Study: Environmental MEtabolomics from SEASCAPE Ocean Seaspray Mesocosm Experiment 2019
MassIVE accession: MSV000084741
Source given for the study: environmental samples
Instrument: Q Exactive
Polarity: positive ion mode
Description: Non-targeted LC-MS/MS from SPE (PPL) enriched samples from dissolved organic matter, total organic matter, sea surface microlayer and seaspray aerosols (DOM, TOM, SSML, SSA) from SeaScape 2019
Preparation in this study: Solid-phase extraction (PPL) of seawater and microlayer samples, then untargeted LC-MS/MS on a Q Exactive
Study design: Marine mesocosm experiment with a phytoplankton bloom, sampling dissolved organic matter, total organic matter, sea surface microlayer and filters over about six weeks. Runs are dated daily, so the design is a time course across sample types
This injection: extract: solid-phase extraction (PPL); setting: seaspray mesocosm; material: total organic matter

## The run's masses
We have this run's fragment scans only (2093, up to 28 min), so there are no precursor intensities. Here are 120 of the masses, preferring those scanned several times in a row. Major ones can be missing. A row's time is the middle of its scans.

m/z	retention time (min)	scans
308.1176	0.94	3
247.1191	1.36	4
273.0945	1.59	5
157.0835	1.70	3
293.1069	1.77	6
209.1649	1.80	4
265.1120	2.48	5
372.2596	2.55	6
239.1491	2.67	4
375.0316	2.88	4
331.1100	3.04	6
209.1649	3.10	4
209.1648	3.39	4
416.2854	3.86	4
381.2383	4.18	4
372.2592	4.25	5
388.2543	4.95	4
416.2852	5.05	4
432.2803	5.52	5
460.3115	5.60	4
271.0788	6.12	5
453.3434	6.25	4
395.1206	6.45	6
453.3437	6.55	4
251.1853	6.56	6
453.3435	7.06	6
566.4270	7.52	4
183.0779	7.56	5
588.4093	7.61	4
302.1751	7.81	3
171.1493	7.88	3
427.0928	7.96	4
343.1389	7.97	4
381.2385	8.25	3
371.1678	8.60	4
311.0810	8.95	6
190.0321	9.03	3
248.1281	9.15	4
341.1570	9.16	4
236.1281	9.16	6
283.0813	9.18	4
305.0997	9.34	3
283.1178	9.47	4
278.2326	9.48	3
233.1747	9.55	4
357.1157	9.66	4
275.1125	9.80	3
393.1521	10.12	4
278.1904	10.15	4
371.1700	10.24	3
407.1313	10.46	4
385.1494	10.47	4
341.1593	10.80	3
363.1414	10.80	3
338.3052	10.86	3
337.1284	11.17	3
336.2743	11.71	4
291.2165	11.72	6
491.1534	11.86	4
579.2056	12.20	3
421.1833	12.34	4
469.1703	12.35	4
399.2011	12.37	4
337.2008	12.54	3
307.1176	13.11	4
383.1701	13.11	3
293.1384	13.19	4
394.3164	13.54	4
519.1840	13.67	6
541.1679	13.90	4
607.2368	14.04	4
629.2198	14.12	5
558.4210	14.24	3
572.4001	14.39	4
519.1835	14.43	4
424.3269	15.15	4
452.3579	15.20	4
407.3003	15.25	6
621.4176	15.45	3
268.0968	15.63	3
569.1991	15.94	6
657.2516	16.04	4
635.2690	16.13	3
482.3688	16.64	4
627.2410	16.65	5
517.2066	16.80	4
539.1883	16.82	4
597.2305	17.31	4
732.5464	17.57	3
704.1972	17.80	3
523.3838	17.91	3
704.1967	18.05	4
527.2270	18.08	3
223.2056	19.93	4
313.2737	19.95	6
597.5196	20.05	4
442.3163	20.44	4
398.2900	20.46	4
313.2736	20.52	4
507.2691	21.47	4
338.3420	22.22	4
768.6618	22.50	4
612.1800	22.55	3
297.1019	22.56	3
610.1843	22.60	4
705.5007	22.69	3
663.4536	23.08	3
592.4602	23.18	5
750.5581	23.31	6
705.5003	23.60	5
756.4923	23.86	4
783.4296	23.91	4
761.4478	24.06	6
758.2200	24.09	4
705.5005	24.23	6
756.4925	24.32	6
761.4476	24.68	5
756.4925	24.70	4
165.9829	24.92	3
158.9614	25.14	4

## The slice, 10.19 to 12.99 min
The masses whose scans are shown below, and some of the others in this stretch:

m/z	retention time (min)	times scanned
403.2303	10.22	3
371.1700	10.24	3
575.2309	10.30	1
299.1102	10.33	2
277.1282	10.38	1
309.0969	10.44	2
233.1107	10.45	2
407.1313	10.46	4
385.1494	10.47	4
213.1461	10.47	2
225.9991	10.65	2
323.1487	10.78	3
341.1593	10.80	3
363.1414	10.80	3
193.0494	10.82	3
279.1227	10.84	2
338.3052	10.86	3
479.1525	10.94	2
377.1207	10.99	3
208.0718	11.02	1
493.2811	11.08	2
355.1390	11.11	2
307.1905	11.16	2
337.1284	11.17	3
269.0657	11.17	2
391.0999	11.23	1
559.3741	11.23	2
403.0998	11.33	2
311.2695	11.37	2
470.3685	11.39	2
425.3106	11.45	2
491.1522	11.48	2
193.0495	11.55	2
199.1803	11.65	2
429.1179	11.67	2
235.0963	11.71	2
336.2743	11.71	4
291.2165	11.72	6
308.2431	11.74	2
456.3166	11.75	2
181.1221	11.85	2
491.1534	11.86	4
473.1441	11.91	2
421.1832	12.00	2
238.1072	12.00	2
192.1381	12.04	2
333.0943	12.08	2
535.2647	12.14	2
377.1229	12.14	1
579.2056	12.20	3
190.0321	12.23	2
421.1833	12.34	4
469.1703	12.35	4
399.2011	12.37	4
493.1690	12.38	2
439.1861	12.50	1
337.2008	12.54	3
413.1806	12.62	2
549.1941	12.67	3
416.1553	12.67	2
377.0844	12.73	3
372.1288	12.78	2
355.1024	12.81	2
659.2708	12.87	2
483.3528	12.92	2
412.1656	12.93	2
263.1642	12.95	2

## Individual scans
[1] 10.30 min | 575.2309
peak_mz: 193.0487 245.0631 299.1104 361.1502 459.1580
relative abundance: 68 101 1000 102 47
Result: The ion is C24H40NaO14+.
Peaks:
  361.1502: C16H25O9+
  299.1104: C12H20NaO7+
  245.0631: C8H14NaO7+
  193.0487: C10H9O4+

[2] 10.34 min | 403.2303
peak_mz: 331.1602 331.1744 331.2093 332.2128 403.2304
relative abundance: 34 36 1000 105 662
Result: Likely formula C18H36O8 ([M+Na]+, ion C18H36NaO8+).
Peaks:
  403.2304: C18H36NaO8+ (precursor)
  331.2093: C15H32NaO6+ (loss of C3H4O2)
Structure candidates for C18H36O8 [M+Na]+, most likely first:
  24% CCC(C)COCCOCCOCCOCCOCCOCCC(=O)O
  23% CC(O)COC(C)COC(C)COC(C)COC(C)COCCC(=O)O
  4% CCCCCOCCOCCOCCOCCOCCOCCC(=O)O
  49% none of these

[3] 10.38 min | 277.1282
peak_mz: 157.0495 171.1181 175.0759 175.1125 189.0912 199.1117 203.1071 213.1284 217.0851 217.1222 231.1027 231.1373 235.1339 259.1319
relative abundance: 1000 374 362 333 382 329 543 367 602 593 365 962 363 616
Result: Tentatively Triethyl citrate, CCOC(=O)CC(O)(CC(=O)OCC)C(=O)OCC (C12H20O7, [M+H]+).

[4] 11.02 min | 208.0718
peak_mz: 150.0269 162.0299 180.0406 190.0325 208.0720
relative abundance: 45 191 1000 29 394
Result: Likely formula C9H9N3O3 ([M+H]+, ion C9H10N3O3+).
Peaks:
  208.0720: C9H10N3O3+ (precursor)
  180.0406: C7H6N3O3+ (loss of C2H4)
  162.0299: C7H4N3O2+ (loss of C2H6O)

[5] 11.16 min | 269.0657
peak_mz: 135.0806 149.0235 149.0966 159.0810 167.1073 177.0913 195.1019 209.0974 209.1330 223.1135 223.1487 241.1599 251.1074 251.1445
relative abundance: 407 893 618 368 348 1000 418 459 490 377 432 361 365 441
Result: Best ion formula, uncertain: C12H13O7+. This scan alone may not settle the call.

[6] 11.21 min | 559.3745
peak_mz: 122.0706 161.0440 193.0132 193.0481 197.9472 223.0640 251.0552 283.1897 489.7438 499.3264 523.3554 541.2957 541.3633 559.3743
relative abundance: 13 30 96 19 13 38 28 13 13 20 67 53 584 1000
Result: Best ion formula, uncertain: C32H51N2O6+. This scan alone may not settle the call.
Peaks:
  559.3743: C32H51N2O6+ (precursor)
  541.3633: C32H49N2O5+ (loss of H2O)
  251.0552: C12H11O6+
  193.0132: C9H5O5+
  161.0440: C6H9O5+

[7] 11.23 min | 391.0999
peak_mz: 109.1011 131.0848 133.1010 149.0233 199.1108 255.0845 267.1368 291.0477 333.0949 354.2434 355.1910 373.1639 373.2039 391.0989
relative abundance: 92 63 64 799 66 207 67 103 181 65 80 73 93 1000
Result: Best ion formula, uncertain: C17H20NaO9+.
Peaks:
  391.0989: C17H20NaO9+ (precursor)
  333.0949: C15H18NaO7+ (loss of C2H2O2)
  291.0477: C12H12NaO7+
  255.0845: C10H16NaO6+
  199.1108: C14H15O+
  149.0233: C8H5O3+
  133.1010: C10H13+
  131.0848: C10H11+
  109.1011: C8H13+

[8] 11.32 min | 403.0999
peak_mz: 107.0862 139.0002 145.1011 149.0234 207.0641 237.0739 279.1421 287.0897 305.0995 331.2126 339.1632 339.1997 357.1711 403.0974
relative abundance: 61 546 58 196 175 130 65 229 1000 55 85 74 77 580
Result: Likely formula C18H20O9 ([M+Na]+, ion C18H20NaO9+). Class: Carboxylic acids and derivatives.
Peaks:
  403.0974: C18H20NaO9+ (precursor)
  305.0995: C14H18NaO6+ (loss of C4H2O3)
  287.0897: C14H16NaO5+
  237.0739: C10H14NaO5+
  207.0641: C11H11O4+
  149.0234: C8H5O3+
  145.1011: C11H13+
  139.0002: C4H4NaO4+
  107.0862: C8H11+

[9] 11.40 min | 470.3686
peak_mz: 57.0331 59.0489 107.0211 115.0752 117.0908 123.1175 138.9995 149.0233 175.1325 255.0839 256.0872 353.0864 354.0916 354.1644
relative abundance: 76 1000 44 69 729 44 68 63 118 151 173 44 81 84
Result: Likely formula C23H48O8 ([M+NH4]+, ion C23H52NO8+). Class: Organooxygen compounds.
Peaks:
  175.1325: C9H19O3+
  123.1175: C9H15+
  117.0908: C6H13O2+
  115.0752: C6H11O2+
  59.0489: C3H7O+
  57.0331: C3H5O+
Structure candidates for C23H48O8 [M+NH4]+, most likely first:
  24% CCOC(C)COC(C)COC(C)COC(C)COC(C)COC(C)COC(C)CO
  15% CCOCC(C)OCC(C)OCC(C)OCC(C)OCC(C)OCC(C)OCC(C)O
  61% none of these

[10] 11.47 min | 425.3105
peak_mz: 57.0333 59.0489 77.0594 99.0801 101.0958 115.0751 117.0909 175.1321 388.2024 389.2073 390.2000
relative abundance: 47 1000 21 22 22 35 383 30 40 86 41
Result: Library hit: PPG (7); C21H44O8; [M+H]+; CC(O)COC(C)COC(C)COC(C)COC(C)COC(C)COC(C)CO. Class: Organic oxygen compounds / Organooxygen compounds.
Peaks:
  175.1321: C9H19O3+
  117.0909: C6H13O2+
  115.0751: C6H11O2+
  59.0489: C3H7O+
  57.0333: C3H5O+

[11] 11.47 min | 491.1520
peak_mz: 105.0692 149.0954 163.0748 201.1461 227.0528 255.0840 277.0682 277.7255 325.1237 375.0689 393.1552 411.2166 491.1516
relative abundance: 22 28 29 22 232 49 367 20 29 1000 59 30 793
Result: Likely formula C22H28O11 ([M+Na]+, ion C22H28NaO11+).
Peaks:
  491.1516: C22H28NaO11+ (precursor)
  393.1552: C20H25O8+ (loss of C2H3NaO3)
  375.0689: C16H16NaO9+
  277.0682: C12H14NaO6+
  255.0840: C10H16NaO6+
  227.0528: C8H12NaO6+

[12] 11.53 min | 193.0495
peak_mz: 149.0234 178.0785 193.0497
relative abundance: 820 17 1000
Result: The ion is C10H9O4+.
Peaks:
  193.0497: C10H9O4+ (precursor)
  149.0234: C8H5O3+ (loss of C2H4O)

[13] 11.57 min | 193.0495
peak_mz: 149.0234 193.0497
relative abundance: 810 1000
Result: The ion is C10H9O4+. Possibly formed in the source.
Peaks:
  193.0497: C10H9O4+ (precursor)
  149.0234: C8H5O3+ (loss of C2H4O)

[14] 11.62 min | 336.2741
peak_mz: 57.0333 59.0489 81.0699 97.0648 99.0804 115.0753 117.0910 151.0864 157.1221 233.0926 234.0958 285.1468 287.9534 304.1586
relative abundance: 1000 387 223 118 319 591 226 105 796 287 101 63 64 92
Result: Likely formula C17H34O5 ([M+NH4]+, ion C17H38NO5+). Class: Organooxygen compounds.
Peaks:
  157.1221: C9H17O2+
  117.0910: C6H13O2+
  115.0753: C6H11O2+
  99.0804: C6H11O+
  97.0648: C6H9O+
  81.0699: C6H9+
  59.0489: C3H7O+
  57.0333: C3H5O+

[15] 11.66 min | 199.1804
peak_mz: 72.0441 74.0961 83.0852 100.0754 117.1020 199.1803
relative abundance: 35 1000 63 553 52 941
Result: Likely formula C11H22N2O ([M+H]+, ion C11H23N2O+).
Peaks:
  199.1803: C11H23N2O+ (precursor)
  117.1020: C5H13N2O+ (loss of C6H10)
  100.0754: C5H10NO+ (loss of C6H13N)
  83.0852: C6H11+
  74.0961: C4H12N+
Structure candidates for C11H22N2O [M+H]+, most likely first:
  20% 3-cyclohexyl-1,1-diethylurea, CCN(CC)C(=O)NC1CCCCC1
  80% none of these

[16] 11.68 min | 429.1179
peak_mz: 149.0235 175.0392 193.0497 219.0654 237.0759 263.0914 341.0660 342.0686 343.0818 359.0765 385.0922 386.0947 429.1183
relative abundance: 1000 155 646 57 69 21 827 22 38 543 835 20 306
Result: The ion is C22H21O9+. Class: Carboxylic acids and derivatives.
Peaks:
  429.1183: C22H21O9+ (precursor)
  385.0922: C20H17O8+ (loss of C2H4O)
  359.0765: C18H15O8+ (loss of C4H6O)
  341.0660: C18H13O7+ (loss of C4H8O2)
  237.0759: C12H13O5+
  219.0654: C12H11O4+
  193.0497: C10H9O4+
  175.0392: C10H7O3+
  149.0235: C8H5O3+

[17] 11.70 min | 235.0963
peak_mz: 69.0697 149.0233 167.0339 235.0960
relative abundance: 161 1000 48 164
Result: The ion is C13H15O4+.
Peaks:
  235.0960: C13H15O4+ (precursor)
  167.0339: C8H7O4+ (loss of C5H8)
  149.0233: C8H5O3+ (loss of C5H10O)
  69.0697: C5H9+
Structure candidates for C13H14O4 [M+H]+, most likely first:
  9% O=C1OCCCCCOC(=O)c2ccccc21
  5% 4,4-dimethyl-3,5-dihydro-2,6-benzodioxonine-1,7-dione, CC1(C)COC(=O)c2ccccc2C(=O)OC1
  4% CC1(C)COC(=O)c2cccc(c2)C(=O)OC1
  82% none of these

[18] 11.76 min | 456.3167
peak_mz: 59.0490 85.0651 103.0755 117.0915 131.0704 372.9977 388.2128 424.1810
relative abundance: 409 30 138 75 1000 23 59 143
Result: Likely formula C21H42O9 ([M+NH4]+, ion C21H46NO9+).
Peaks:
  131.0704: C6H11O3+
  117.0915: C6H13O2+
  103.0755: C5H11O2+
  59.0490: C3H7O+
Structure candidates for C21H42O9 [M+NH4]+, most likely first:
  14% CC(O)COC(C)COC(C)COC(C)COC(C)COC(C)COC(C)C(=O)O (in silico)
  5% CC(O)COC(C)COC(C)COC(C)COC(C)COC(C)COCCC(=O)O
  81% none of these

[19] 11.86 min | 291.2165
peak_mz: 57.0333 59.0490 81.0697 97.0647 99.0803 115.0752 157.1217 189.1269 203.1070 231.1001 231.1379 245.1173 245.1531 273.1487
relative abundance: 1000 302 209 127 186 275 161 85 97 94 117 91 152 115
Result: Likely formula C15H30O5 ([M+H]+, ion C15H31O5+).
Peaks:
  189.1269: C13H17O+
  157.1217: C9H17O2+
  115.0752: C6H11O2+
  99.0803: C6H11O+
  97.0647: C6H9O+
  81.0697: C6H9+
  59.0490: C3H7O+
  57.0333: C3H5O+
Structure candidates, most likely first:
  24% C=CCOCC(C)OCC(C)OCC(C)OCC(C)O as [M+H]+
  8% 2-[2-[2-(2-prop-2-enoxypropoxy)propoxy]propoxy]propan-1-ol, C=CCOC(C)COC(C)COC(C)COC(C)CO as [M+H]+
  4% PPG (5), CC(O)COC(C)COC(C)COC(C)COC(C)CO as [M+H-H2O]+
  64% none of these

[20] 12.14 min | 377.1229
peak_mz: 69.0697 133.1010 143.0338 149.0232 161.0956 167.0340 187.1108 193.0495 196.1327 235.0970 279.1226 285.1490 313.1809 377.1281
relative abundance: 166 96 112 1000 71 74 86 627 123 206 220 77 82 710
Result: Best ion formula, uncertain: C19H21O8+.
Peaks:
  279.1226: C15H19O5+ (loss of C4H2O3)
  235.0970: C13H15O4+
  193.0495: C10H9O4+
  187.1108: C13H15O+
  167.0340: C8H7O4+
  161.0956: C11H13O+
  149.0232: C8H5O3+
  143.0338: C6H7O4+
  133.1010: C10H13+
  69.0697: C5H9+

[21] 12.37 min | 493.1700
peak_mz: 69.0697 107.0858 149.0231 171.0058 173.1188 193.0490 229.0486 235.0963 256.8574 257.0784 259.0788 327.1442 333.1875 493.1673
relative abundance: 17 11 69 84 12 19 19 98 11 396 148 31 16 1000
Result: Best ion formula, uncertain: C22H30NaO11+.
Peaks:
  493.1673: C22H30NaO11+ (precursor)
  327.1442: C16H23O7+
  259.0788: C9H16NaO7+
  257.0784: C13H14NaO4+
  235.0963: C13H15O4+
  229.0486: C13H9O4+
  193.0490: C10H9O4+
  149.0231: C8H5O3+
  69.0697: C5H9+

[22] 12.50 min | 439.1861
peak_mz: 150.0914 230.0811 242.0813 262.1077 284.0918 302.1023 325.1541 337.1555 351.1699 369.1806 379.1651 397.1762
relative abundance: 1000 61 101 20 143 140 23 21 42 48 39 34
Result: The ion is C24H27N2O6+.
Peaks:
  369.1806: C21H25N2O4+ (loss of C3H2O2)
  351.1699: C21H23N2O3+ (loss of C3H4O3)
  302.1023: C16H16NO5+
  284.0918: C16H14NO4+
  242.0813: C14H12NO3+
  230.0811: C13H12NO3+
  150.0914: C9H12NO+

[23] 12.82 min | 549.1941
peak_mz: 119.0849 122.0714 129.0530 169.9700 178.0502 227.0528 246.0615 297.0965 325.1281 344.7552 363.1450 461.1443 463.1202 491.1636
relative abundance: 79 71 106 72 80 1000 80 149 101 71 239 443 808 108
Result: Likely formula C25H34O12 ([M+Na]+, ion C25H34NaO12+).
Peaks:
  463.1202: C20H24NaO11+ (loss of C5H10O)
  461.1443: C23H25O10+
  325.1281: C16H21O7+
  297.0965: C14H17O7+
  227.0528: C8H12NaO6+
  129.0530: C4H10NaO3+
  119.0849: C9H11+

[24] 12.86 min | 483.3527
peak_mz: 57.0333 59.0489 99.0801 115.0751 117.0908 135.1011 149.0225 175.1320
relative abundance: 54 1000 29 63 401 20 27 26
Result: Putatively PPG (8) (C24H50O9, [M+H]+): CC(O)COC(C)COC(C)COC(C)COC(C)COC(C)COC(C)COC(C)CO. Belongs to Organic oxygen compounds / Organooxygen compounds.
Peaks:
  175.1320: C9H19O3+
  117.0908: C6H13O2+
  115.0751: C6H11O2+
  99.0801: C6H11O+
  59.0489: C3H7O+
  57.0333: C3H5O+

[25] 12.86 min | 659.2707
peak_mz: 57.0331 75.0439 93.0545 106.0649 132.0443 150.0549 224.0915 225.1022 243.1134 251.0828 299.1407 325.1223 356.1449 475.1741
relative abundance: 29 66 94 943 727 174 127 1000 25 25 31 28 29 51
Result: Likely formula C35H38N4O9 ([M+H]+, ion C35H39N4O9+).
Peaks:
  475.1741: C28H27O7+
  225.1022: C14H13N2O+
  224.0915: C11H14NO4+
  150.0549: C8H8NO2+
  132.0443: C8H6NO+
  106.0649: C7H8N+
  93.0545: C3H9O3+
  75.0439: C3H7O2+
Structure candidates for C35H38N4O9 [M+H]+, most likely first:
  20% O=C(Nc1ccc(Cc2ccc(NC(=O)OCC(O)CO)cc2)cc1)Nc1ccc(Cc2ccc(NC(=O)OCC(O)CO)cc2)cc1 (in silico)
  80% none of these

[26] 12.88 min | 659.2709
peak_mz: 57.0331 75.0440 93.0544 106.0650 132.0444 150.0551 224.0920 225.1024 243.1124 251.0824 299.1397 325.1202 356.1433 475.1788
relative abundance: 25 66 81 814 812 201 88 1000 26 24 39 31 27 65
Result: Likely formula C35H38N4O9 ([M+H]+, ion C35H39N4O9+). Class: Benzene and substituted derivatives.
Peaks:
  225.1024: C14H13N2O+
  224.0920: C11H14NO4+
  150.0551: C8H8NO2+
  132.0444: C8H6NO+
  106.0650: C7H8N+
  93.0544: C3H9O3+
  75.0440: C3H7O2+
Structure candidates for C35H38N4O9 [M+H]+, most likely first:
  20% O=C(Nc1ccc(Cc2ccc(NC(=O)OCC(O)CO)cc2)cc1)Nc1ccc(Cc2ccc(NC(=O)OCC(O)CO)cc2)cc1 (in silico)
  80% none of these

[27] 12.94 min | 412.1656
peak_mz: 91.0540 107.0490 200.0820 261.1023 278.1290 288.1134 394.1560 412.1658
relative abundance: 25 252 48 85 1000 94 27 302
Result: Putatively Coelenteramide (C25H21N3O3, [M+H]+): O=C(Cc1ccc(O)cc1)Nc1ncc(-c2ccc(O)cc2)nc1Cc1ccccc1.
Peaks:
  412.1658: C25H22N3O3+ (precursor)
  394.1560: C25H20N3O2+ (loss of H2O)
  288.1134: C18H14N3O+
  278.1290: C17H16N3O+ from *Nc1ncc(-c2ccc(O)cc2)nc1Cc1ccccc1
  261.1023: C17H13N2O+ from *c1ncc(-c2ccc(O)cc2)nc1Cc1ccccc1
  200.0820: C11H10N3O+
  107.0490: C7H7O+ hydroxybenzyl
  91.0540: C7H7+ benzyl/tropylium

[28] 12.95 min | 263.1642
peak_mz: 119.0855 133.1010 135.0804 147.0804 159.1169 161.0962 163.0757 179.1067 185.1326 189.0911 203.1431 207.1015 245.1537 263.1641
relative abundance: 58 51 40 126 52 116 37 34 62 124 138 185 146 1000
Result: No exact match. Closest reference: Terrecyclic Acid, C=C1C(=O)CC2C3CCC(C(=O)O)C12CC3(C)C ([M+H]+ 249.1485), shifted by +14.0157 (+CH2). That gives C16H22O3 ([M+H]+). The scaffold is a hypothesis.
Peaks:
  263.1641: C16H23O3+ (precursor)
  245.1537: C16H21O2+ (loss of H2O)
  207.1015: C12H15O3+ (loss of C4H8)
  203.1431: C14H19O+ (loss of C2H4O2)
  189.0911: C12H13O2+ (loss of C4H10O)
  185.1326: C14H17+ (loss of C2H6O3)
  179.1067: C11H15O2+ (loss of C5H8O)
  161.0962: C11H13O+
  159.1169: C12H15+
  147.0804: C10H11O+
  133.1010: C10H13+
  119.0855: C9H11+

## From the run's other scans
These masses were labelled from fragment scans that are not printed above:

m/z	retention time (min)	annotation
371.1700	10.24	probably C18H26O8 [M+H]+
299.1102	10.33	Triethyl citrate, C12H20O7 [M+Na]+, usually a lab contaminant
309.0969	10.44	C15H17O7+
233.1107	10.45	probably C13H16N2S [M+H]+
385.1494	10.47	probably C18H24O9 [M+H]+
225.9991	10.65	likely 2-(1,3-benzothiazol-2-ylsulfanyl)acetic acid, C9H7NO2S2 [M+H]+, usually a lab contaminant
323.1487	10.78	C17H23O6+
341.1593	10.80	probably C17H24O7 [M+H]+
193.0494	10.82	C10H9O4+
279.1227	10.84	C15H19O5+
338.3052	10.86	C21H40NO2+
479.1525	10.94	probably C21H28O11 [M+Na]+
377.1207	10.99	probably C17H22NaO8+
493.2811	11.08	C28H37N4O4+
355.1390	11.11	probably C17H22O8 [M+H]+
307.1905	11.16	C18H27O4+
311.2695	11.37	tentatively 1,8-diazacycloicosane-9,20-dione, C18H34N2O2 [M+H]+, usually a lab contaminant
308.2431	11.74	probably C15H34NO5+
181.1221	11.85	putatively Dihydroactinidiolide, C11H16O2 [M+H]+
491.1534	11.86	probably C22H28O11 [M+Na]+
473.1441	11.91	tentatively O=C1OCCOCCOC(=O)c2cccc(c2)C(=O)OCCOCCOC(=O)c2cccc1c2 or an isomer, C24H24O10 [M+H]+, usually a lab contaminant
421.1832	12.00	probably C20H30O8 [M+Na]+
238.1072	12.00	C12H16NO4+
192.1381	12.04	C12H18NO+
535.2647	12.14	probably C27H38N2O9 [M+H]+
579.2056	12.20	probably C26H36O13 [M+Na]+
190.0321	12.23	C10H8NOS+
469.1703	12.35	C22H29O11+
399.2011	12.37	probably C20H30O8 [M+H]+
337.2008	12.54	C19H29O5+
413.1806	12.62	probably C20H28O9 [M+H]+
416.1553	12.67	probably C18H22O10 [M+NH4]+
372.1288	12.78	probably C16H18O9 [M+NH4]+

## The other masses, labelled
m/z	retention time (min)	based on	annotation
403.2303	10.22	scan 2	probably C18H36O8 [M+Na]+
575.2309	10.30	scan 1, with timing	probably [2M+Na]+ of the molecule that gives 299.1102 (Triethyl citrate), usually a lab contaminant
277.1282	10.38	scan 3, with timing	probably [M+H]+ of the molecule that gives 299.1102 (Triethyl citrate), usually a lab contaminant
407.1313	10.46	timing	probably [M+Na]+ of the molecule that gives 385.1494 (C18H24O9)
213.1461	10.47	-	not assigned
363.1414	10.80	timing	probably [M+Na]+ of the molecule that gives 341.1593 (C17H24O7)
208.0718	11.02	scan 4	probably C9H9N3O3 [M+H]+
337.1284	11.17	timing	probably [M+H-H2O]+ of the molecule that gives 355.1390 (C17H22O8)
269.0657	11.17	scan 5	tentatively C12H13O7+
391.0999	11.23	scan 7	tentatively C17H20NaO9+
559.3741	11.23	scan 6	tentatively C32H51N2O6+
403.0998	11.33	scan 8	probably C18H20O9 [M+Na]+
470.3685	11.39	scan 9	probably C23H48O8 [M+NH4]+
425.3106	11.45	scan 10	putatively PPG (7), C21H44O8 [M+H]+, usually a lab contaminant
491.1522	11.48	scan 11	probably C22H28O11 [M+Na]+
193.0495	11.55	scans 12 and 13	C10H9O4+
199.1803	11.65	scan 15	probably C11H22N2O [M+H]+
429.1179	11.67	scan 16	C22H21O9+
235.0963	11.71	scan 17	C13H15O4+
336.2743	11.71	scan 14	probably C17H34O5 [M+NH4]+
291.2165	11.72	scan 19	probably C15H30O5 [M+H]+
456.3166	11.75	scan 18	probably C21H42O9 [M+NH4]+
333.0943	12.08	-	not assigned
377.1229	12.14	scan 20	tentatively C19H21O8+
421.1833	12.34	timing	probably [M+Na]+ of the molecule that gives 399.2011 (C20H30O8)
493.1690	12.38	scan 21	tentatively C22H30NaO11+
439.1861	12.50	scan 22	C24H27N2O6+
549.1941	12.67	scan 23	probably C25H34O12 [M+Na]+
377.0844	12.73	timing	probably [M+Na]+ of the molecule that gives 372.1288 (C16H18O9)
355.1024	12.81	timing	probably [M+H]+ of the molecule that gives 372.1288 (C16H18O9)
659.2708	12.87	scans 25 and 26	probably C35H38N4O9 [M+H]+
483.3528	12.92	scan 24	putatively PPG (8), C24H50O9 [M+H]+, usually a lab contaminant
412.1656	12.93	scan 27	putatively Coelenteramide, C25H21N3O3 [M+H]+
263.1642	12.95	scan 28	probably C16H22O3 [M+H]+

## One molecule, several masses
- At 10.33 min, 3 masses probably come from one molecule, Triethyl citrate (C12H20O7), usually a lab contaminant: 299.1102 [M+Na]+, 277.1282 [M+H]+ and 575.2309 [2M+Na]+.
- At 10.47 min, 2 masses probably come from one molecule, C18H24O9: 385.1494 [M+H]+ and 407.1313 [M+Na]+.
- At 10.80 min, 2 masses probably come from one molecule, C17H24O7: 341.1593 [M+H]+ and 363.1414 [M+Na]+.
- At 11.11 min, 2 masses probably come from one molecule, C17H22O8: 355.1390 [M+H]+ and 337.1284 [M+H-H2O]+.
- At 12.37 min, 2 masses probably come from one molecule, C20H30O8: 399.2011 [M+H]+ and 421.1833 [M+Na]+.
- At 12.78 min, 3 masses probably come from one molecule, C16H18O9: 372.1288 [M+NH4]+, 355.1024 [M+H]+ and 377.0844 [M+Na]+.